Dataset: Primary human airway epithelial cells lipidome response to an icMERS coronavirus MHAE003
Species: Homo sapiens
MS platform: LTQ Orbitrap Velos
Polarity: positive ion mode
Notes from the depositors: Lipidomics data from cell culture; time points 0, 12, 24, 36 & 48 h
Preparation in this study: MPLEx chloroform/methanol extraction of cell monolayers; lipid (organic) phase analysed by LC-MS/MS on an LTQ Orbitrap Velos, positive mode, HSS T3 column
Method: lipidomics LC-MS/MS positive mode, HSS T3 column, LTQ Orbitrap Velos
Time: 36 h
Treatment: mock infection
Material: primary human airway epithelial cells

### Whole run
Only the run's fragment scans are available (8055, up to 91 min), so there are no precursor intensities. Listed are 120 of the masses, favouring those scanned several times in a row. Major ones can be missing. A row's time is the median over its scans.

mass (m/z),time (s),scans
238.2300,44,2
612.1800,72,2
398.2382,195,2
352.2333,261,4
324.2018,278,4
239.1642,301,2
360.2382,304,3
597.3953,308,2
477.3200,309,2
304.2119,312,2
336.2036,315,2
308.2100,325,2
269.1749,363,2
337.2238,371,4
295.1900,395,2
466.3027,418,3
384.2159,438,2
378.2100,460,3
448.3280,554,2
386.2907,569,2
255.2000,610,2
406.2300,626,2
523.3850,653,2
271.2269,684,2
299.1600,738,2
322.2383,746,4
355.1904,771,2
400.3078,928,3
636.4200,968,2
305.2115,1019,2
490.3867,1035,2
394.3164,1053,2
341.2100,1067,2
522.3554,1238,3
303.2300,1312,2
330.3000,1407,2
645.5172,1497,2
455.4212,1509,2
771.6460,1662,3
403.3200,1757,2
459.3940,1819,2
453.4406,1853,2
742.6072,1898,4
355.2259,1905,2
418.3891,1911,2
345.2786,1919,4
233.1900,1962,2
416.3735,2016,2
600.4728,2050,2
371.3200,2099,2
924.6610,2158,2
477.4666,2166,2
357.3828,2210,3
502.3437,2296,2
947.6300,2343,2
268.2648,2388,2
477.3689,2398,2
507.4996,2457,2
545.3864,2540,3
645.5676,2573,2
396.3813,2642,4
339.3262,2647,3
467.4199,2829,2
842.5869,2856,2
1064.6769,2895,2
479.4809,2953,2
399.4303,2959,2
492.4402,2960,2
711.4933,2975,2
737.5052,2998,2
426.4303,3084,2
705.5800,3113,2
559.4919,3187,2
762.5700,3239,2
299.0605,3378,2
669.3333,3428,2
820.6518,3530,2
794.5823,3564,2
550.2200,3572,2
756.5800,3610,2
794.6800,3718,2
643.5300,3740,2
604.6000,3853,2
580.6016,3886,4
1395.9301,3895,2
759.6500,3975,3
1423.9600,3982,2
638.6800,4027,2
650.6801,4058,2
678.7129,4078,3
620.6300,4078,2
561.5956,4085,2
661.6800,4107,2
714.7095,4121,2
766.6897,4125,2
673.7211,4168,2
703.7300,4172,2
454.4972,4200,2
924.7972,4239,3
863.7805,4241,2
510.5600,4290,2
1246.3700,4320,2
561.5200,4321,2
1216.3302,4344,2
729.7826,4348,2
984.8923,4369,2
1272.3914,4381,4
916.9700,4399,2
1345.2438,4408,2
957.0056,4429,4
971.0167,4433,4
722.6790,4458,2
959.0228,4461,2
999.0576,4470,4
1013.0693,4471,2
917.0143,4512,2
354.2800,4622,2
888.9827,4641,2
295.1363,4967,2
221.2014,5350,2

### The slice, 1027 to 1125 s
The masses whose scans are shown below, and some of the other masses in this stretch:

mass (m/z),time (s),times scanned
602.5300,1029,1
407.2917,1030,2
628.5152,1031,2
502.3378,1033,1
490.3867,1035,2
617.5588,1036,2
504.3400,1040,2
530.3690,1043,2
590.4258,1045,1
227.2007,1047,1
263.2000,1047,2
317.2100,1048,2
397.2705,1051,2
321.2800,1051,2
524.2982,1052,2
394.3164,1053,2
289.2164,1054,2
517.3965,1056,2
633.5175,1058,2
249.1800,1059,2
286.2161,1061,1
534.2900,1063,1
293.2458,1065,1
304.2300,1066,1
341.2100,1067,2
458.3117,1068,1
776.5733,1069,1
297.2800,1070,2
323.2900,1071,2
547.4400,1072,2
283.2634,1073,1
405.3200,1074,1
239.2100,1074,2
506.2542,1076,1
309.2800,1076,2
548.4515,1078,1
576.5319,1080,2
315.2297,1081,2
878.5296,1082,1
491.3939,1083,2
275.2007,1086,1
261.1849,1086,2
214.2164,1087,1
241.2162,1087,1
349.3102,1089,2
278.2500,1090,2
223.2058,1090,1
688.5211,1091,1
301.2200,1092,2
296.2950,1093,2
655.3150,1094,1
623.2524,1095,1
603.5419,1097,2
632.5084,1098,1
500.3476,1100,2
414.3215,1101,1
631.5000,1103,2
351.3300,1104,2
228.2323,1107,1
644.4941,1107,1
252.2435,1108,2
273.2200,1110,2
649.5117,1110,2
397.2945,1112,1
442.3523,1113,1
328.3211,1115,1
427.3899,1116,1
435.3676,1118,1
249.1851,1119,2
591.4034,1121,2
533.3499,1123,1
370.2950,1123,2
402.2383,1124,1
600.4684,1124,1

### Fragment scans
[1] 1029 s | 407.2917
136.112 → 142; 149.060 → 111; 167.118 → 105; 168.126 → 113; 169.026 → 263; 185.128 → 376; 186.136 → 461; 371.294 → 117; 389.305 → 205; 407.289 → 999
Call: Low-mass fragments fit 136.112 C9H14N+. No formula scored well. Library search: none.

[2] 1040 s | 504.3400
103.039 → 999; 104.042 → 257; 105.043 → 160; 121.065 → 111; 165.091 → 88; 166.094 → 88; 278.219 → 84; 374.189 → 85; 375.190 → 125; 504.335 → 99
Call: Low-mass fragments fit 103.039 C4H7O3+. No formula scored well. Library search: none.

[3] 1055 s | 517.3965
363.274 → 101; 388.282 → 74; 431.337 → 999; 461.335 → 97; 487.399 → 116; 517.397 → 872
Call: Tentative formulas, best first: C31H53N2O4+ 0.09. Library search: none.

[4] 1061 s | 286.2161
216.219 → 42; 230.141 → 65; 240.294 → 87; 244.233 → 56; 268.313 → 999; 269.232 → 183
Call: Best ion formula, uncertain: C19H28NO+. Another ion of the same compound would help confirm this. Some main peaks are unassigned, so the spectrum may be mixed.

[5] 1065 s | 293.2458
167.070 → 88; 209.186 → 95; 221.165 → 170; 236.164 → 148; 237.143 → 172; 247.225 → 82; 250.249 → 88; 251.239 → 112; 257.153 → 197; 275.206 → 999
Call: No formula scored well. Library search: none.

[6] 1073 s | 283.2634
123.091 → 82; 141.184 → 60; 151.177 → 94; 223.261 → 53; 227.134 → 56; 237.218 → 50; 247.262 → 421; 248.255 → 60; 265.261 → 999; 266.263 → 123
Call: The ion is C18H35O2+. A better scan would help confirm this. Some main peaks are unassigned, so the spectrum may be mixed.

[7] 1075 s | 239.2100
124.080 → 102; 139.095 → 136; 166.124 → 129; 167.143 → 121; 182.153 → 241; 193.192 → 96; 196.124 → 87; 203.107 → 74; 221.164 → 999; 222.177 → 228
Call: The ion is C14H27N2O+. A better scan would help confirm this. Some main peaks are unassigned, so the spectrum may be mixed.

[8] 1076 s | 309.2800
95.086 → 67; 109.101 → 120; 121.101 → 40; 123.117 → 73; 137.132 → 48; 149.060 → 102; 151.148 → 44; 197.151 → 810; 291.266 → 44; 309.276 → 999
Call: Low-mass fragments fit 151.148 C11H19+, 137.132 C10H17+, 123.117 C9H15+, 109.101 C8H13+, 95.086 C7H11+. No formula scored well. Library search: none.

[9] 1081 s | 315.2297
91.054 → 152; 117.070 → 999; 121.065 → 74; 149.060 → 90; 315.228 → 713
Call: Tentative formulas, best first: C21H31O2+ 0.73; C19H32NaO2+ 0.15. Under C21H31O2+: peaks explained: 149.060 C9H9O2+, 121.065 C8H9O+, 117.070 C9H9+, 91.054 C7H7+. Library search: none.

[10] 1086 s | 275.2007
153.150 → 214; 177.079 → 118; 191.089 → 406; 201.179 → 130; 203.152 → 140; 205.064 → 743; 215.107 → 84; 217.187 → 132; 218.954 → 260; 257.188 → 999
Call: Best ion formula, uncertain: C18H27O2+. Some main peaks are unassigned, so the spectrum may be mixed.

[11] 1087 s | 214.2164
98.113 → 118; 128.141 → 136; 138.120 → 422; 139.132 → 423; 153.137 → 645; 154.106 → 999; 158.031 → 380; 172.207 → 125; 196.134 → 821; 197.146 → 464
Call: Best ion formula, uncertain: C13H28NO+. A better scan would help confirm this. Some main peaks are unassigned, so the spectrum may be mixed.

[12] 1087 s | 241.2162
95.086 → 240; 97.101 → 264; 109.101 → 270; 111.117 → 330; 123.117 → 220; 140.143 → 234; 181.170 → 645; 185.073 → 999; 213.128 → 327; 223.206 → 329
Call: Losses from the precursor: H2O to 223.206. Low-mass fragments fit 123.117 C9H15+, 111.117 C8H15+, 109.101 C8H13+, 97.101 C7H13+, 95.086 C7H11+. No formula scored well. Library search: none.

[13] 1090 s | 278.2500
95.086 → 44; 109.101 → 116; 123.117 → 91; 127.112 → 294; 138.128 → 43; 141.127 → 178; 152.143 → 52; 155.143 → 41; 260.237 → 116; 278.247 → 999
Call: Best ion formula, uncertain: C18H32NO+.
Peak assignments: 95.086 C7H11+; 109.101 C8H13+; 123.117 C9H15+; 127.112 C8H15O+; 138.128 C9H16N+; 141.127 C9H17O+; 152.143 C10H18N+; 155.143 C10H19O+; 260.237 C18H30N+ loss of H2O; 278.247 C18H32NO+ precursor

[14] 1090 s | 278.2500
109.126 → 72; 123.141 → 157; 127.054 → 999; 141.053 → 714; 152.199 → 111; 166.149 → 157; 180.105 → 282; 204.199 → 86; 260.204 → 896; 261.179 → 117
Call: No formula scored well. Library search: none.

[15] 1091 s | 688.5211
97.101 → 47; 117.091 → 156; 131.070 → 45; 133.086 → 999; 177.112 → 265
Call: [M+NH4]+ of C34H70O12; a weak lead is CCCCCCCCCCCCOCCOCCOCCOCCOCCOCCOCCOCCOCCOCCOCCO or something close to it. Class: Organooxygen compounds.
Peak assignments: 97.101 C7H13+; 117.091 C6H13O2+; 131.070 C6H11O3+; 133.086 C6H13O3+; 177.112 C8H17O4+

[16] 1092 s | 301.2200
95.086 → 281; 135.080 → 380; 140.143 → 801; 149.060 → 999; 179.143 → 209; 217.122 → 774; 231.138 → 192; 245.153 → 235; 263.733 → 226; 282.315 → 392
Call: Low-mass fragments fit 95.086 C7H11+. No formula scored well. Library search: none.

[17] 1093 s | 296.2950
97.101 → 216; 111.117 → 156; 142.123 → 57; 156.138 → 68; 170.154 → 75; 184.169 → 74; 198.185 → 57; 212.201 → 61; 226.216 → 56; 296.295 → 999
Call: Likely formula C19H37NO ([M+H]+, ion C19H38NO+).
Peak assignments: 97.101 C7H13+; 111.117 C8H15+; 142.123 C8H16NO+; 156.138 C9H18NO+; 170.154 C10H20NO+; 184.169 C11H22NO+; 198.185 C12H24NO+ loss of C7H14; 212.201 C13H26NO+ loss of C6H12; 226.216 C14H28NO+ loss of C5H10; 296.295 C19H38NO+ precursor

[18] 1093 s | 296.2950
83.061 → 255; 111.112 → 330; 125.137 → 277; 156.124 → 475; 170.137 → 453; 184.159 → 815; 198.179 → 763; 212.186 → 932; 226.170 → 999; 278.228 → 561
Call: The ion is C19H38NO+. A better scan would help confirm this. Some main peaks are unassigned, so the spectrum may be mixed.

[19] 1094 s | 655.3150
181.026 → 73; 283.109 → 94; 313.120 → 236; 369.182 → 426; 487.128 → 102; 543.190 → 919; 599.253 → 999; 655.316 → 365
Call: Losses from the precursor: C4H8 to 599.253. Tentative formulas, best first: C40H44N2NaO5+ 0.22. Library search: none.

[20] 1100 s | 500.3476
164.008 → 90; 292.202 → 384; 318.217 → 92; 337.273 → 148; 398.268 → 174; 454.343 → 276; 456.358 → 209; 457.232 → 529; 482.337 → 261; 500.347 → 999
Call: Best ion formula, uncertain: C29H46N3O4+.
Peak assignments: 292.202 C16H26N3O2+; 318.217 C18H28N3O2+; 337.273 C21H37O3+; 398.268 C25H36NO3+; 454.343 C28H44N3O2+ loss of CH2O2; 456.358 C28H46N3O2+ loss of CO2; 482.337 C29H44N3O3+ loss of H2O; 500.347 C29H46N3O4+ precursor

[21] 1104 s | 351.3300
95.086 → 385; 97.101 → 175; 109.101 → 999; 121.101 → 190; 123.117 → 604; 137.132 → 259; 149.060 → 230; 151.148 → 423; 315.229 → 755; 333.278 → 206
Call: Low-mass fragments fit 151.148 C11H19+, 137.132 C10H17+, 123.117 C9H15+, 121.101 C9H13+, 109.101 C8H13+, 97.101 C7H13+, 95.086 C7H11+. No formula scored well. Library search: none.

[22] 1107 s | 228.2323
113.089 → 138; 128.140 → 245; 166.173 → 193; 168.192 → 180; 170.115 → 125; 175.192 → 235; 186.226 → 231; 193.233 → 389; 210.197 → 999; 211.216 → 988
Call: Best ion formula, uncertain: C14H30NO+. Some main peaks are unassigned, so the spectrum may be mixed.

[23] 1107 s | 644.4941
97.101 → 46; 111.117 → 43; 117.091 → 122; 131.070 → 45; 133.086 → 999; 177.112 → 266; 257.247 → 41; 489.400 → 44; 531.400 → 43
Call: [M+NH4]+ of C32H66O11; a weak lead is CCCCCCCCCCCCOCCOCCOCCOCCOCCOCCOCCOCCOCCOCCO or something close to it. Class: Organooxygen compounds.
Peak assignments: 97.101 C7H13+; 111.117 C8H15+; 117.091 C6H13O2+; 131.070 C6H11O3+; 133.086 C6H13O3+; 177.112 C8H17O4+; 257.247 C16H33O2+

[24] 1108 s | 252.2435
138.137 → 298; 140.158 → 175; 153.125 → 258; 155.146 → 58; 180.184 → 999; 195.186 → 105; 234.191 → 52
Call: The ion is C15H30N3+. A better scan would help confirm this. Some main peaks are unassigned, so the spectrum may be mixed.

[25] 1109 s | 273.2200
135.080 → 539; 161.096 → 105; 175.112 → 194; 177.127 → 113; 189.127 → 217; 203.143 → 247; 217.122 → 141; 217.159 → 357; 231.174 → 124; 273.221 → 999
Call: Likely formula C19H28O ([M+H]+, ion C19H29O+).
Peak assignments: 135.080 C9H11O+; 161.096 C11H13O+; 175.112 C12H15O+ loss of C7H14; 177.127 C12H17O+ loss of C7H12; 189.127 C13H17O+ loss of C6H12; 203.143 C14H19O+ loss of C5H10; 217.159 C15H21O+ loss of C4H8; 231.174 C16H23O+ loss of C3H6; 273.221 C19H29O+ precursor

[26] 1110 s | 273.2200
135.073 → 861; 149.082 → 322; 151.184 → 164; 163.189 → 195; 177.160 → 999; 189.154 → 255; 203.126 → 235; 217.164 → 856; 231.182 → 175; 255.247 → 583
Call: The ion is C19H29O+. A better scan would help confirm this. Some main peaks are unassigned, so the spectrum may be mixed.

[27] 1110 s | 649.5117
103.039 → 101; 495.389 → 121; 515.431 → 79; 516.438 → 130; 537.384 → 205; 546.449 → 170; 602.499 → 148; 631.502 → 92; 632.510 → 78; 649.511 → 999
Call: Losses from the precursor: H2O to 631.502. Low-mass fragments fit 103.039 C4H7O3+. No formula scored well. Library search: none.

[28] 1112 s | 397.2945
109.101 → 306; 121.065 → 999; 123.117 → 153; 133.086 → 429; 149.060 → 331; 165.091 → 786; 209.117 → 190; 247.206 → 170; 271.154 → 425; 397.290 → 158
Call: [M+H]+ of C23H40O5; a weak lead is nonoxynol 4, CCCCCCCCCc1ccc(OCCOCCOCCOCCO)cc1 or something close to it.
Candidates for C23H40O5 [M+H]+, with the chance of each: nonoxynol 4, CCCCCCCCCc1ccc(OCCOCCOCCOCCO)cc1: 9%; CCCCCCC(C)(C)c1ccc(OCCOCCOCCOCCO)cc1: 6%; none of these: 85%
Peak assignments: 109.101 C8H13+; 121.065 C8H9O+; 123.117 C9H15+; 149.060 C9H9O2+; 165.091 C10H13O2+; 209.117 C12H17O3+; 247.206 C17H27O+; 271.154 C14H23O5+; 397.290 C23H41O5+ precursor

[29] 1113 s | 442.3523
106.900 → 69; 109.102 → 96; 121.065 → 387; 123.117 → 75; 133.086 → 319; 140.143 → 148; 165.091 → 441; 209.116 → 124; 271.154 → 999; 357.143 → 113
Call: Likely formula C25H44O5 ([M+NH4]+, ion C25H48NO5+).
Peak assignments: 109.102 C8H13+; 121.065 C8H9O+; 123.117 C9H15+; 165.091 C10H13O2+; 209.116 C12H17O3+; 271.154 C14H23O5+

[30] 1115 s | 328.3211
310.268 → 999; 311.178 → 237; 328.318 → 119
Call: Best ion formula, uncertain: C20H42NO2+. Some main peaks are unassigned, so the spectrum may be mixed.

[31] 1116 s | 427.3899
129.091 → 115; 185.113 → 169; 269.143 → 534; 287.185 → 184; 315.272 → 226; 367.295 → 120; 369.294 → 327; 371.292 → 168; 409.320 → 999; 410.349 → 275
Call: Best ion formula, uncertain: C25H51N2O3+. A better scan would help confirm this. Some main peaks are unassigned, so the spectrum may be mixed.

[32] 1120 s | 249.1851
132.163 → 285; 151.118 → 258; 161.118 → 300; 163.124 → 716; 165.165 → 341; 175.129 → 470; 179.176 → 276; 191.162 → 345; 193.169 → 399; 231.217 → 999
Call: The ion is C16H25O2+. A better scan would help confirm this. Some main peaks are unassigned, so the spectrum may be mixed.

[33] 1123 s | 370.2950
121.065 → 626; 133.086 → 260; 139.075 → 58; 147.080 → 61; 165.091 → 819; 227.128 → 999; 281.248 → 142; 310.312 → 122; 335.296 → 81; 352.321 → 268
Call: Tentative formulas, best first: C21H40NO4+ 0.80. Under C21H40NO4+: assigned product ions: 281.248 C18H33O2+, 227.128 C12H19O4+, 165.091 C10H13O2+, 147.080 C10H11O+, 139.075 C8H11O2+, 121.065 C8H9O+. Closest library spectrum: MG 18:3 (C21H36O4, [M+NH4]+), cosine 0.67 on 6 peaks; too weak to name it.

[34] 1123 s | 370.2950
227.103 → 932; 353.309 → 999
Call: The ion is C21H40NO4+. A better scan would help confirm this. Some main peaks are unassigned, so the spectrum may be mixed.

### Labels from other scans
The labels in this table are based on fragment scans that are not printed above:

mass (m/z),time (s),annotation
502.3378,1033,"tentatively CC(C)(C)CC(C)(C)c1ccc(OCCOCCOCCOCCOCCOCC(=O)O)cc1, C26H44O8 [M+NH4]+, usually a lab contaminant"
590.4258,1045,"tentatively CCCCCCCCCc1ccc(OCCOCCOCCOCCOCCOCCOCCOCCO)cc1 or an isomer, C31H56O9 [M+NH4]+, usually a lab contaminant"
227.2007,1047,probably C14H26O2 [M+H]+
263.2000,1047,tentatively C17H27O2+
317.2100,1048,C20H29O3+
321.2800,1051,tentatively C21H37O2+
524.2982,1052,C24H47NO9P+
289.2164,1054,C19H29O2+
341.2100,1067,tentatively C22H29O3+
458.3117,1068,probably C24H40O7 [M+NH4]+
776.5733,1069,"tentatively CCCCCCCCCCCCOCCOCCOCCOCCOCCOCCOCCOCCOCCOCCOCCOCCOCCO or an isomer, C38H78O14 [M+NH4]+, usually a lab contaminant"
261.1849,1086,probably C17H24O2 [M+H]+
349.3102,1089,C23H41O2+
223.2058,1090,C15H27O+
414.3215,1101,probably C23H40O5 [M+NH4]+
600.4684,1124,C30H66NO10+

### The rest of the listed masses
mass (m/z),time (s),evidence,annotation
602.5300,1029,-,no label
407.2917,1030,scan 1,no label
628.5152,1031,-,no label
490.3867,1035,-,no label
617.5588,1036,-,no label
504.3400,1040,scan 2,no label
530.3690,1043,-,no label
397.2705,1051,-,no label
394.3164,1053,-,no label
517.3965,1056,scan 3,no label
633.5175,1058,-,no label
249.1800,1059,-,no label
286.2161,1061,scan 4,tentatively C19H28NO+ (the spectrum may be mixed)
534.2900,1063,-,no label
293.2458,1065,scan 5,no label
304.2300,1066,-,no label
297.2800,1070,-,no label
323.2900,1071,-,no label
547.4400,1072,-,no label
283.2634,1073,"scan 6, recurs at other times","probably C18H35O2+ (the spectrum may be mixed) (perhaps background, or a peak's tail)"
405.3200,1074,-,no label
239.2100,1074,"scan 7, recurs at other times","probably C14H27N2O+ (the spectrum may be mixed) (perhaps background, or a peak's tail)"
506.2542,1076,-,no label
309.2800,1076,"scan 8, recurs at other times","no label (perhaps background, or a peak's tail)"
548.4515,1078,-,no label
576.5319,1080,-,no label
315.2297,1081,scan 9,no label
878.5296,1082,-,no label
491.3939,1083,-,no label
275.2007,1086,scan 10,tentatively C18H27O2+ (the spectrum may be mixed)
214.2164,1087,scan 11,tentatively C13H28NO+ (the spectrum may be mixed)
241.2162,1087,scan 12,no label
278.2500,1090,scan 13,tentatively C18H32NO+
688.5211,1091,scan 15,"tentatively CCCCCCCCCCCCOCCOCCOCCOCCOCCOCCOCCOCCOCCOCCOCCO or an isomer, C34H70O12 [M+NH4]+, usually a lab contaminant"
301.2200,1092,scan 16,no label
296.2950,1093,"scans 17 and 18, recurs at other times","probably C19H37NO [M+H]+ (perhaps background, or a peak's tail)"
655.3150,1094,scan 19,no label
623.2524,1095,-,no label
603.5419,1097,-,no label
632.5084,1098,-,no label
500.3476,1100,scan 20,tentatively C29H46N3O4+
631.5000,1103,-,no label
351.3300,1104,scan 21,no label
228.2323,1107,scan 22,tentatively C14H30NO+ (the spectrum may be mixed)
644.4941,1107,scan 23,"tentatively CCCCCCCCCCCCOCCOCCOCCOCCOCCOCCOCCOCCOCCOCCO or an isomer, C32H66O11 [M+NH4]+, usually a lab contaminant"
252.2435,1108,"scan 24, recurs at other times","probably C15H30N3+ (the spectrum may be mixed) (perhaps background, or a peak's tail)"
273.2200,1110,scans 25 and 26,probably C19H28O [M+H]+
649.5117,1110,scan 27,no label
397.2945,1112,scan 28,"tentatively nonoxynol 4 or an isomer, C23H40O5 [M+H]+, usually a lab contaminant"
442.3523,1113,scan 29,probably C25H44O5 [M+NH4]+
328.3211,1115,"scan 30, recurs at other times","tentatively C20H42NO2+ (the spectrum may be mixed) (perhaps background, or a peak's tail)"
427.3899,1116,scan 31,tentatively C25H51N2O3+ (the spectrum may be mixed)
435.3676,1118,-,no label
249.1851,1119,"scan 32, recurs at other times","probably C16H25O2+ (the spectrum may be mixed) (perhaps background, or a peak's tail)"
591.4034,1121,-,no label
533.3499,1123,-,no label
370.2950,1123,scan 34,probably C21H40NO4+ (the spectrum may be mixed)
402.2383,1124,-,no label